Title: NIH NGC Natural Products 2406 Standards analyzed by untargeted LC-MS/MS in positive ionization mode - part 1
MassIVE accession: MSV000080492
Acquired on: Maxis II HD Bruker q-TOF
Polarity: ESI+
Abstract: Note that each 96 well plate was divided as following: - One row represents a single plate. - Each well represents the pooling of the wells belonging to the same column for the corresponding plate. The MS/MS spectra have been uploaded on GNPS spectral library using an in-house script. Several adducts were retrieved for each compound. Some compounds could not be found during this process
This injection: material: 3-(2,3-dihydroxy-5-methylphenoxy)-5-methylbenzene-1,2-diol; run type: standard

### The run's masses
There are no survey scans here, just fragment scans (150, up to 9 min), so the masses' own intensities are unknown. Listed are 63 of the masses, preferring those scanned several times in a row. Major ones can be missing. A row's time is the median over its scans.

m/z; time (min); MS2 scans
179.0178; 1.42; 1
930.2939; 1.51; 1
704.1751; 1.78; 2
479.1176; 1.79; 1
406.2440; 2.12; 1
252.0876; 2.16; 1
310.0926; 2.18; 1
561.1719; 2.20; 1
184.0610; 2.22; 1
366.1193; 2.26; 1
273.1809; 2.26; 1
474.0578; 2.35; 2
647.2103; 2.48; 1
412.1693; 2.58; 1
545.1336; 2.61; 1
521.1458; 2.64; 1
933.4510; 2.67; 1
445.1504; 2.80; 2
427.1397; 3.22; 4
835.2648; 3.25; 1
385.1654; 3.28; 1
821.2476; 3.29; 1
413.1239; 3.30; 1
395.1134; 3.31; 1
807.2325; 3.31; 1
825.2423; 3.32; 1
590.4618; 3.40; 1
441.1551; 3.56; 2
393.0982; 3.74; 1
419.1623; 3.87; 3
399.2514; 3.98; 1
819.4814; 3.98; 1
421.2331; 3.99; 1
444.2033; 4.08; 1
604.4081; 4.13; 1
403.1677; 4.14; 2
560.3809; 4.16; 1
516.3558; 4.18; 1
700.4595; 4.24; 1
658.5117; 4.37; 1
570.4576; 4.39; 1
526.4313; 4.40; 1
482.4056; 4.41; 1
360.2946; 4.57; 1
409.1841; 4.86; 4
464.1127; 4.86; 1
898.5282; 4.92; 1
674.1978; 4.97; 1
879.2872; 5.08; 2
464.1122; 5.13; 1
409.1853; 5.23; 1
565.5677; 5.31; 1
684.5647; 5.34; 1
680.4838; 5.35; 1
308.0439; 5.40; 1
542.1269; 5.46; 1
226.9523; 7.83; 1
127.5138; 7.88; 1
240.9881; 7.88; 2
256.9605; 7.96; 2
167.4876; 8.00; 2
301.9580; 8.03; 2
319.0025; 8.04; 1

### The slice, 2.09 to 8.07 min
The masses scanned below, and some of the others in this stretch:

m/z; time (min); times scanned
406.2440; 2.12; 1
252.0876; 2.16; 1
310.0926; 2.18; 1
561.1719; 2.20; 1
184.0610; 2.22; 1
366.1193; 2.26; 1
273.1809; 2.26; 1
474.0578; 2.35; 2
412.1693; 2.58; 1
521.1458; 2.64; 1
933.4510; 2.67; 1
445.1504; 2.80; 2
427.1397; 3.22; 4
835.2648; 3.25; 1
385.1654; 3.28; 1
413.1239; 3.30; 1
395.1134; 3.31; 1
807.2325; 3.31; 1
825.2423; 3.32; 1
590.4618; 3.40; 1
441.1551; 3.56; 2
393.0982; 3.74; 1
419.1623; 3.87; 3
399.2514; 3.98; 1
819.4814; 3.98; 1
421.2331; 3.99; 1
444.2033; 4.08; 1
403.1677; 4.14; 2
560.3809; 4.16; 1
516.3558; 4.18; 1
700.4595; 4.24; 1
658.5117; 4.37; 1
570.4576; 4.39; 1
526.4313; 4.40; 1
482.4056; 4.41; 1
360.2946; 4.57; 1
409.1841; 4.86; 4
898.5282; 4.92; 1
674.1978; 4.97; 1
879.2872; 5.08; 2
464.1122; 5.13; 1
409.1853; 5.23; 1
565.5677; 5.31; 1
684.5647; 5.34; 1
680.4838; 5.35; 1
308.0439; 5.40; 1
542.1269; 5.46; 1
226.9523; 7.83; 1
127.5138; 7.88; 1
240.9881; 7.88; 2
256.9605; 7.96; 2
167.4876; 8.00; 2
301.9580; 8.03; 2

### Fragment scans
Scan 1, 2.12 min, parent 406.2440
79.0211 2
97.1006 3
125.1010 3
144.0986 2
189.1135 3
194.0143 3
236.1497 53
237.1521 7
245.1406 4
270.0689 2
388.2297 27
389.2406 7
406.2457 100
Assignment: Likely formula C19H35NO8 ([M+H]+, ion C19H36NO8+). Likely class: Fatty Acyls.
Annotated peaks:
- 97.1006 C7H13+
- 189.1135 C9H17O4+
- 236.1497 C10H22NO5+
- 245.1406 C12H21O5+
- 388.2297 C19H34NO7+ (loss of H2O)
- 406.2457 precursor

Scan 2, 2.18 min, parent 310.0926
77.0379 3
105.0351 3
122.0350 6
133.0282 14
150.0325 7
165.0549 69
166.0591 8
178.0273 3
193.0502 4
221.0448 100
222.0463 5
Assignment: Composition C14H16NO7+; not identified further. Likely class: Carboxylic acids and derivatives.
Annotated peaks:
- 133.0282 C8H5O2+
- 165.0549 C9H9O3+
- 193.0502 C10H9O4+
- 221.0448 C11H9O5+ (loss of C3H7NO2)

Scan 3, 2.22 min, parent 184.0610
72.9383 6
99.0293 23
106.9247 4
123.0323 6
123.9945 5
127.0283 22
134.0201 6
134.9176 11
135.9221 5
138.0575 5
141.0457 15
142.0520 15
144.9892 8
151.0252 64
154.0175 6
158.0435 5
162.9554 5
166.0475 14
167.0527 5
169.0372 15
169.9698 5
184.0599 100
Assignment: Ion formula probably C8H10NO4+.
Possible structures for C8H9NO4 [M+H]+ (probability):
- 0.07 4-hydroxyimino-2,6-dimethoxycyclohexa-2,5-dien-1-one, COC1=CC(=NO)C=C(OC)C1=O
- 0.04 3-amino-2-hydroxy-4-methoxybenzoic acid, COc1ccc(C(=O)O)c(O)c1N
- 0.89 something else
Annotated peaks:
- 158.0435 C6H8NO4+ (loss of C2H2)
- 184.0599 precursor

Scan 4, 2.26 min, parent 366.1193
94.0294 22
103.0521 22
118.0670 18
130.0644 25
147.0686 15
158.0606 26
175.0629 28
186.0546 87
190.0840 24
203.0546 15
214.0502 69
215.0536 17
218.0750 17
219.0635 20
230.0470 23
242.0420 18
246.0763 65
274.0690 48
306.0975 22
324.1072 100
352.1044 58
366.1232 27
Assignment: Ion formula probably C17H20NO8+.
Possible structures for C17H19NO8 [M+H]+ (probability):
- 0.34 tetramethyl 1-methyl-7aH-indole-2,3,3a,4-tetracarboxylate, COC(=O)C1=CC=CC2N(C)C(C(=O)OC)=C(C(=O)OC)C12C(=O)OC
- 0.08 COC(=O)C1=C(C(=O)OC)N(C)C2C=CC(C(=O)OC)C(C(=O)OC)=C12
- 0.05 COC(=O)C1=C(C(=O)OC)C(C(=O)OC)C(C(=O)OC)=C2C1C=CN2C
- 0.53 something else
Annotated peaks:
- 94.0294 C5H4NO+
- 118.0670 C8H8N+
- 130.0644 C9H8N+
- 158.0606 C10H8NO+
- 186.0546 C11H8NO2+
- 203.0546 C8H11O6+
- 214.0502 C12H8NO3+
- 219.0635 C12H11O4+
- 230.0470 C12H8NO4+
- 246.0763 C13H12NO4+
- 274.0690 C14H12NO5+ (loss of C3H8O3)
- 306.0975 C15H16NO6+ (loss of C2H4O2)
- 324.1072 C15H18NO7+ (loss of C2H2O)
- 352.1044 C16H18NO8+ (loss of CH2)

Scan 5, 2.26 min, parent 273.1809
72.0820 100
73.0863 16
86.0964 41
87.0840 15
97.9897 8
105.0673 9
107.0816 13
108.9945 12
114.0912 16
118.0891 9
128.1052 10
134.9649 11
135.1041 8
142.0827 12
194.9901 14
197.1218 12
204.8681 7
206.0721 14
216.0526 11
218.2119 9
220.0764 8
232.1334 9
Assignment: Likely formula C13H24N2O4 ([M+H]+, ion C13H25N2O4+). Likely class: Carboxylic acids and derivatives.
Possible structures for C13H24N2O4 [M+H]+ (probability):
- 0.09 CC(=O)NC(C(=O)NC(CC(C)C)C(=O)O)C(C)C
- 0.04 CCC(C)C(NC(=O)C(NC(C)=O)C(C)C)C(=O)O (in silico)
- 0.03 CC(=O)NC(CC(C)C)C(=O)NC(C(=O)O)C(C)C
- 0.84 something else
Annotated peaks:
- 72.0820 C4H10N+
- 86.0964 C5H12N+
- 105.0673 C3H9N2O2+
- 107.0816 C3H11N2O2+
- 114.0912 C6H12NO+
- 128.1052 C7H14NO+

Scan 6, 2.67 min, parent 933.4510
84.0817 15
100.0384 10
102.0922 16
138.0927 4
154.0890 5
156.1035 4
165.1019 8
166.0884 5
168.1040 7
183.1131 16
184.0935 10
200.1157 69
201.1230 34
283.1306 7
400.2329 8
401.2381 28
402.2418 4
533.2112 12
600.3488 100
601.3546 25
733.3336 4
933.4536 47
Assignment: Ion formula probably C44H70NO20+. What was isolated is the M+1 isotope of that ion.

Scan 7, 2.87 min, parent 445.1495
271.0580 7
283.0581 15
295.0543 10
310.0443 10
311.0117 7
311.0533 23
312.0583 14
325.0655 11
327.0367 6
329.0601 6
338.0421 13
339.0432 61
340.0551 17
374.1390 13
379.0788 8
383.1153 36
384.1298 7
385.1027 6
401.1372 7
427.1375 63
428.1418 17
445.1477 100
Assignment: Ion formula probably C23H25O9+.
Annotated peaks:
- 271.0580 C15H11O5+
- 283.0581 C16H11O5+
- 311.0533 C17H11O6+
- 379.0788 C21H15O7+
- 383.1153 C21H19O7+ (loss of C2H6O2)
- 427.1375 C23H23O8+ (loss of H2O)
- 445.1477 precursor

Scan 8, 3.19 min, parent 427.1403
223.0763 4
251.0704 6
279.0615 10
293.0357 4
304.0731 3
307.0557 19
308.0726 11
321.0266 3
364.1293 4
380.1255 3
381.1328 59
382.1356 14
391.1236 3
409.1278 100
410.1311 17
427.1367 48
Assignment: Likely formula C23H22O8 ([M+H]+, ion C23H23O8+).
Annotated peaks:
- 251.0704 C16H11O3+
- 381.1328 C22H21O6+ (loss of CH2O2)
- 409.1278 C23H21O7+ (loss of H2O)
- 427.1367 precursor

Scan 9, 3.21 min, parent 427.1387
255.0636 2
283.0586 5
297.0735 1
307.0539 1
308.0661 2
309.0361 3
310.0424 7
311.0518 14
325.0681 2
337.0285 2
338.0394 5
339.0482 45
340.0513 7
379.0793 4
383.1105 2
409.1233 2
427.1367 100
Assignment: Tentatively COc1c2c(cc3oc4c(C(O)CC(C)(C)O)ccc(O)c4c(=O)c13)OC1OC=CC21 (C23H22O8, [M+H]+).
Possible structures for C23H22O8 [M+H]+ (probability):
- 0.69 COc1c2c(cc3oc4c(C(O)CC(C)(C)O)ccc(O)c4c(=O)c13)OC1OC=CC21
- 0.31 something else
Annotated peaks:
- 255.0636 C15H11O4+
- 283.0586 C16H11O5+
- 309.0361 C17H9O6+
- 311.0518 C17H11O6+
- 325.0681 C18H13O6+
- 339.0482 C18H11O7+ (loss of C5H12O)
- 379.0793 C21H15O7+
- 427.1367 precursor

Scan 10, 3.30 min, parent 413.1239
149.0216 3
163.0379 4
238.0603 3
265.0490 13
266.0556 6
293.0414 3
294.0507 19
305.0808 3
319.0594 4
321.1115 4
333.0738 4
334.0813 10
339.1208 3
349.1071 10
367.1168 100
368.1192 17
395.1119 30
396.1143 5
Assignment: [M+H]+ of C22H20O8: Austocystin D, CC(C)(O)CCc1ccc(O)c2c(=O)c3c(O)c4c(cc3oc12)OC1OC=CC41O. Likely class: Benzopyrans.
Possible structures for C22H20O8 [M+H]+ (probability):
- 1.00 Austocystin D, CC(C)(O)CCc1ccc(O)c2c(=O)c3c(O)c4c(cc3oc12)OC1OC=CC41O
- 0.00 something else
Annotated peaks:
- 163.0379 C9H7O3+
- 265.0490 C16H9O4+
- 349.1071 C21H17O5+ (loss of CH2O2 + H2O)
- 367.1168 C21H19O6+ (loss of CH2O2)
- 395.1119 C22H19O7+ (loss of H2O)

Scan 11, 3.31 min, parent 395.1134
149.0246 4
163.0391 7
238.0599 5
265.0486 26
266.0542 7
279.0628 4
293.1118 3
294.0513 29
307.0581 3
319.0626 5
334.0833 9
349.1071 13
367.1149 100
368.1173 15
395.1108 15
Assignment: Comes out with scan 10, and together they fit one molecule, C22H20O8, as [M+H]+ there and [M+H-H2O]+ here. [M+H-H2O]+ of C22H20O8: Austocystin D, CC(C)(O)CCc1ccc(O)c2c(=O)c3c(O)c4c(cc3oc12)OC1OC=CC41O.
Possible structures for C22H20O8 [M+H-H2O]+ (probability):
- 1.00 Austocystin D, CC(C)(O)CCc1ccc(O)c2c(=O)c3c(O)c4c(cc3oc12)OC1OC=CC41O
- 0.00 something else
Annotated peaks:
- 163.0391 C9H7O3+
- 265.0486 C16H9O4+
- 319.0626 C19H11O5+ (loss of C3H8O2)
- 349.1071 C21H17O5+ (loss of CH2O2)
- 367.1149 C21H19O6+ (loss of CO)
- 395.1108 precursor

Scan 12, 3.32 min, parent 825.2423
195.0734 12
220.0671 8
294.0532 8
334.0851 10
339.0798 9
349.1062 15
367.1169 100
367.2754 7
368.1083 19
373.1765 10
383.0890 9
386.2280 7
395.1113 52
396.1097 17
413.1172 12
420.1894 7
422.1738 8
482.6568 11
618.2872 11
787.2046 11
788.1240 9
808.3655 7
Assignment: Comes out with scan 10, and together they fit one molecule, C22H20O8, as [M+H]+ there and [2M+H]+ here. That would make the ion C44H41O16+.
Annotated peaks:
- 349.1062 C21H17O5+
- 367.1169 C21H19O6+
- 373.1765 C25H25O3+

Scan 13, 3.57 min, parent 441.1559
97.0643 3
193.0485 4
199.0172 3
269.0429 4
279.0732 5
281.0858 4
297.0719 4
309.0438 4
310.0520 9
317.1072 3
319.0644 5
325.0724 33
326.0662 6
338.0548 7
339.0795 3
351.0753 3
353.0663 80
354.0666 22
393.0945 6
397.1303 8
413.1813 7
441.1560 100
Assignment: Ion formula probably C24H25O8+.
Annotated peaks:
- 193.0485 C10H9O4+
- 269.0429 C15H9O5+
- 325.0724 C18H13O6+
- 353.0663 C19H13O7+ (loss of C5H12O)
- 393.0945 C22H17O7+
- 397.1303 C22H21O7+ (loss of C2H4O)
- 441.1560 precursor

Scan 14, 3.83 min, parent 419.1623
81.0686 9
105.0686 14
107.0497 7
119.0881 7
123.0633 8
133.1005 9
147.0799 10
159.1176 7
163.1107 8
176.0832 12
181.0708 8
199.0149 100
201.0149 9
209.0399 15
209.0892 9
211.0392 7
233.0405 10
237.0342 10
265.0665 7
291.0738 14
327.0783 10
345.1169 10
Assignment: Likely formula C23H27ClO5 ([M+H]+, ion C23H28ClO5+). This scan alone may not settle the call.
Possible structures for C23H27ClO5 [M+H]+ (probability):
- 0.25 CC(=CCc1c(O)c(Cl)c(C)c(C=O)c1O)CCC=C(C)C1=CC(=O)C(C)(C)O1
- 0.75 something else
Annotated peaks:
- 81.0686 C6H9+
- 105.0686 C8H9+
- 107.0497 C7H7O+
- 123.0633 C4H11O4+
- 133.1005 C10H13+
- 147.0799 C10H11O+
- 159.1176 C12H15+
- 163.1107 C11H15O+
- 199.0149 C9H8ClO3+

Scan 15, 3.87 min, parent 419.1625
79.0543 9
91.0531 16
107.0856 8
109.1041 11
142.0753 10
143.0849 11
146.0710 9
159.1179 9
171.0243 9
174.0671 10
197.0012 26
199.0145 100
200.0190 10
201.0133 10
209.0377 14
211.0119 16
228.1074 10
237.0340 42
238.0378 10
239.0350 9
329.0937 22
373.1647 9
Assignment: Likely formula C23H27ClO5 ([M+H]+, ion C23H28ClO5+).
Possible structures for C23H27ClO5 [M+H]+ (probability):
- 0.34 CC(=CCc1c(O)c(Cl)c(C)c(C=O)c1O)CCC=C(C)C1=CC(=O)C(C)(C)O1
- 0.66 something else
Annotated peaks:
- 79.0543 C6H7+
- 91.0531 C7H7+
- 107.0856 C8H11+
- 143.0849 C11H11+
- 159.1179 C12H15+
- 197.0012 C9H6ClO3+
- 199.0145 C9H8ClO3+
- 237.0340 C12H10ClO3+
- 329.0937 C19H18ClO3+ (loss of C4H10O2)

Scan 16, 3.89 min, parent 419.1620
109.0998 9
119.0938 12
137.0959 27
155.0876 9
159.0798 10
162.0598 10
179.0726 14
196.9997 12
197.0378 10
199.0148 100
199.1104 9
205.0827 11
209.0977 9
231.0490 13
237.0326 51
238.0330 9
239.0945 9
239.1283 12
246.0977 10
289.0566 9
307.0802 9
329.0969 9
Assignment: Ion formula probably C23H28ClO5+.
Possible structures for C23H27ClO5 [M+H]+ (probability):
- 0.40 CC(=CCc1c(O)c(Cl)c(C)c(C=O)c1O)CCC=C(C)C1=CC(=O)C(C)(C)O1
- 0.60 something else
Annotated peaks:
- 109.0998 C8H13+
- 137.0959 C9H13O+
- 159.0798 C11H11O+
- 196.9997 C9H6ClO3+
- 199.0148 C9H8ClO3+
- 199.1104 C14H15O+
- 209.0977 C15H13O+
- 237.0326 C12H10ClO3+
- 239.1283 C13H19O4+
- 329.0969 C19H18ClO3+ (loss of C4H10O2)

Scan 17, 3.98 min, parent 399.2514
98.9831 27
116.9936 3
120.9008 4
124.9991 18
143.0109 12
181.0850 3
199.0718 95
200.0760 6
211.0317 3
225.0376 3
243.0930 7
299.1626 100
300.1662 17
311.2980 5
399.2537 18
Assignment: [M+H]+ of C18H39O7P, probably Tri(butoxyethyl)phosphate, CCCCOCCOP(=O)(OCCOCCCC)OCCOCCCC. Likely class: Organic phosphoric acids and derivatives.
Possible structures for C18H39O7P [M+H]+ (probability):
- 0.87 Tri(butoxyethyl)phosphate, CCCCOCCOP(=O)(OCCOCCCC)OCCOCCCC
- 0.13 something else
Annotated peaks:
- 98.9831 H4O4P+
- 124.9991 C2H6O4P+
- 199.0718 C6H16O5P+
- 299.1626 C12H28O6P+
- 399.2537 precursor

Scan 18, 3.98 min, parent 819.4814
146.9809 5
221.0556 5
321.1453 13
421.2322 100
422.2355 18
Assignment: Elutes with scan 17, and together they fit one molecule, C18H39O7P, as [M+H]+ there and [2M+Na]+ here. That would make the ion C36H78NaO14P2+.

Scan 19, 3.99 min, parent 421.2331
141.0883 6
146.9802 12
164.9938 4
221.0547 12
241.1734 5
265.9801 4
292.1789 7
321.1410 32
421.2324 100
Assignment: Appears at about the same time as scan 17, and together they fit one molecule, C18H39O7P, as [M+H]+ there and [M+Na]+ here. So this ion is probably C18H39NaO7P+.
Possible structures for C18H39O7P [M+Na]+ (probability):
- 0.32 Tri(butoxyethyl)phosphate, CCCCOCCOP(=O)(OCCOCCCC)OCCOCCCC
- 0.20 tris[2-(2-methylpropoxy)ethyl] phosphate, CC(C)COCCOP(=O)(OCCOCC(C)C)OCCOCC(C)C
- 0.04 tris(6-hydroxyhexyl) phosphate, O=P(OCCCCCCO)(OCCCCCCO)OCCCCCCO
- 0.04 tris(2-butan-2-yloxyethyl) phosphate, CCC(C)OCCOP(=O)(OCCOC(C)CC)OCCOC(C)CC
- 0.40 something else
Annotated peaks:
- 141.0883 C6H14NaO2+
- 146.9802 C2H5NaO4P+
- 221.0547 C6H15NaO5P+
- 321.1410 C12H27NaO6P+
- 421.2324 precursor

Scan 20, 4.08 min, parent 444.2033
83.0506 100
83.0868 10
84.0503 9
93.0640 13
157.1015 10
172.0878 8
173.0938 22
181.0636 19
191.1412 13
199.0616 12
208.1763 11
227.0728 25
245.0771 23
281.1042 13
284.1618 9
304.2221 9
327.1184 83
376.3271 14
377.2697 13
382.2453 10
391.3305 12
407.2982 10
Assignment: Composition C24H30NO7+; not identified further.

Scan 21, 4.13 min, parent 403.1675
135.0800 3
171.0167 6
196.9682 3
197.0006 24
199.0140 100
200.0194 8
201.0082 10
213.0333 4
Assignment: Composition C23H28ClO4+; not identified further.
Annotated peaks:
- 197.0006 C9H6ClO3+
- 199.0140 C9H8ClO3+
- 201.0082 C12H6ClO+

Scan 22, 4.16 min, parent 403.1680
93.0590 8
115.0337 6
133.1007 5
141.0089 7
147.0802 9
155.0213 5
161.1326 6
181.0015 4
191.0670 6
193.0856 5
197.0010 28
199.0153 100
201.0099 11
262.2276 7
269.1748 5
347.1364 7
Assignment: Composition C23H28ClO4+; not identified further.
Annotated peaks:
- 133.1007 C10H13+
- 141.0089 C7H6ClO+
- 147.0802 C10H11O+
- 161.1326 C12H17+
- 193.0856 C11H13O3+
- 197.0010 C9H6ClO3+
- 199.0153 C9H8ClO3+
- 201.0099 C12H6ClO+
- 269.1748 C15H25O4+

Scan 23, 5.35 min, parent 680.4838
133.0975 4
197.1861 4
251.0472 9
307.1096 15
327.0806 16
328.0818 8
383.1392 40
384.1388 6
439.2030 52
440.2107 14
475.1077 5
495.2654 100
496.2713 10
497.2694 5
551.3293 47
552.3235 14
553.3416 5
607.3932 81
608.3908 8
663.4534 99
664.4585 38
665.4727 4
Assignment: [M+NH4]+ of C42H63O4P, probably Tris(2,4-di-tert-butylphenyl)phosphate, CC(C)(C)c1ccc(OP(=O)(Oc2ccc(C(C)(C)C)cc2C(C)(C)C)Oc2ccc(C(C)(C)C)cc2C(C)(C)C)c(C(C)(C)C)c1. Likely class: Organic phosphoric acids and derivatives.
Possible structures for C42H63O4P [M+NH4]+ (probability):
- 0.83 Tris(2,4-di-tert-butylphenyl)phosphate, CC(C)(C)c1ccc(OP(=O)(Oc2ccc(C(C)(C)C)cc2C(C)(C)C)Oc2ccc(C(C)(C)C)cc2C(C)(C)C)c(C(C)(C)C)c1
- 0.17 something else
Annotated peaks:
- 383.1392 C22H24O4P+
- 384.1388 C21H23NO4P+
- 439.2030 C26H32O4P+
- 495.2654 C30H40O4P+
- 551.3293 C34H48O4P+
- 552.3235 C33H47NO4P+
- 553.3416 C34H50O4P+
- 607.3932 C38H56O4P+ (loss of C4H11N)
- 608.3908 C37H55NO4P+ (loss of C5H12)
- 663.4534 C42H64O4P+ (loss of NH3)

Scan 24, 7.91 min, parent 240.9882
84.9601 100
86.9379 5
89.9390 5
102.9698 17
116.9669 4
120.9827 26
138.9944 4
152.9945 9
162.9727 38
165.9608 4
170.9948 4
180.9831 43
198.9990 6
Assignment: Reads as inorganic or metal-containing ion.

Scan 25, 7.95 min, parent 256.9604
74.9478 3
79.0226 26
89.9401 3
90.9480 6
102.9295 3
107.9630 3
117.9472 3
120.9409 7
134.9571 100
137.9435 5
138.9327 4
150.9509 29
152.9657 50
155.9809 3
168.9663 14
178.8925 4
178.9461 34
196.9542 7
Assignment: Reads as inorganic or metal-containing ion.

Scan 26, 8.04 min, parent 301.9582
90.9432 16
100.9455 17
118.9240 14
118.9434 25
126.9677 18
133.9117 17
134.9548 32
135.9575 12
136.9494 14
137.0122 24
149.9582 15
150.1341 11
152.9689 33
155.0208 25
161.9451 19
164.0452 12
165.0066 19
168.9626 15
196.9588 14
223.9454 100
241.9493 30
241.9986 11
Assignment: Reads as inorganic or metal-containing ion.

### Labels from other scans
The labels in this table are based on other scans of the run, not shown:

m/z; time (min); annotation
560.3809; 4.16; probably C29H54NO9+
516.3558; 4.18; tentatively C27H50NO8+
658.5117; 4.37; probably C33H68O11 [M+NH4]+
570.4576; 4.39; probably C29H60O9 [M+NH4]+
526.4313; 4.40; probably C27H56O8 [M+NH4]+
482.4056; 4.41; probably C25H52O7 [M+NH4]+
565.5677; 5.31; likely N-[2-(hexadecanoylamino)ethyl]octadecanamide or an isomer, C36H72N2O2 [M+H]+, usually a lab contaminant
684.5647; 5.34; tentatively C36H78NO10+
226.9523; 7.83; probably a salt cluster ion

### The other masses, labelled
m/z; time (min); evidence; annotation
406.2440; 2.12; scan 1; probably C19H35NO8 [M+H]+
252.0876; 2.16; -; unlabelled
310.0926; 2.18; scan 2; C14H16NO7+
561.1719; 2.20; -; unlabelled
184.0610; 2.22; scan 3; tentatively C8H10NO4+
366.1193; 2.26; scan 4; tentatively C17H20NO8+
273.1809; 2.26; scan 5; probably C13H24N2O4 [M+H]+
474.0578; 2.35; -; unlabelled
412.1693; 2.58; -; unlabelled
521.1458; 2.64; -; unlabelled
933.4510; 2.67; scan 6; perhaps an isotope peak of C44H70NO20+
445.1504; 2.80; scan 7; tentatively C23H25O9+
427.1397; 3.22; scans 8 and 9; tentatively COc1c2c(cc3oc4c(C(O)CC(C)(C)O)ccc(O)c4c(=O)c13)OC1OC=CC21, C23H22O8 [M+H]+
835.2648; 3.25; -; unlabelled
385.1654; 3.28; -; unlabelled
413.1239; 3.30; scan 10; Austocystin D, C22H20O8 [M+H]+
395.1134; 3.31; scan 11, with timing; probably [M+H-H2O]+ of the molecule that gives 413.1239 (Austocystin D)
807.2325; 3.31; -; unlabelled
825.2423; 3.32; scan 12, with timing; probably [2M+H]+ of the molecule that gives 413.1239 (Austocystin D)
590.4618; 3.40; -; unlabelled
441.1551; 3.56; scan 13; tentatively C24H25O8+
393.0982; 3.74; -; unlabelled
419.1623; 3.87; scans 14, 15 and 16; probably C23H27ClO5 [M+H]+
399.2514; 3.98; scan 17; likely Tri(butoxyethyl)phosphate, C18H39O7P [M+H]+, usually a lab contaminant
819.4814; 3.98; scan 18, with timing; probably [2M+Na]+ of the molecule that gives 399.2514 (likely Tri(butoxyethyl)phosphate), usually a lab contaminant
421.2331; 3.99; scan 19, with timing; probably [M+Na]+ of the molecule that gives 399.2514 (likely Tri(butoxyethyl)phosphate), usually a lab contaminant
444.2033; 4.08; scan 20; probably C24H30NO7+
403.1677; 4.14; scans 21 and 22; C23H28ClO4+
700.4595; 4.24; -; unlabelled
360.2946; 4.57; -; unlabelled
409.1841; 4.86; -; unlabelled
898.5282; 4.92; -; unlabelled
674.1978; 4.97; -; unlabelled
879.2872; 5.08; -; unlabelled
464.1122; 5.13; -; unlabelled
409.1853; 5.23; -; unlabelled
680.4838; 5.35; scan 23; likely Tris(2,4-di-tert-butylphenyl)phosphate, C42H63O4P [M+NH4]+, usually a lab contaminant
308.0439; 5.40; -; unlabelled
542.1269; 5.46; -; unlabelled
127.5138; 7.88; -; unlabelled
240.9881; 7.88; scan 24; probably an inorganic or metal-containing ion
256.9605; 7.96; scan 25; probably an inorganic or metal-containing ion
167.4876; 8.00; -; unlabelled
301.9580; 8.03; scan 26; probably an inorganic or metal-containing ion

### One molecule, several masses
- At 3.30 min, 3 masses probably come from one molecule, Austocystin D (C22H20O8): 413.1239 [M+H]+, 395.1134 [M+H-H2O]+ and 825.2423 [2M+H]+.
- At 3.98 min, 3 masses probably come from one molecule, likely Tri(butoxyethyl)phosphate (C18H39O7P), usually a lab contaminant: 399.2514 [M+H]+, 421.2331 [M+Na]+ and 819.4814 [2M+Na]+.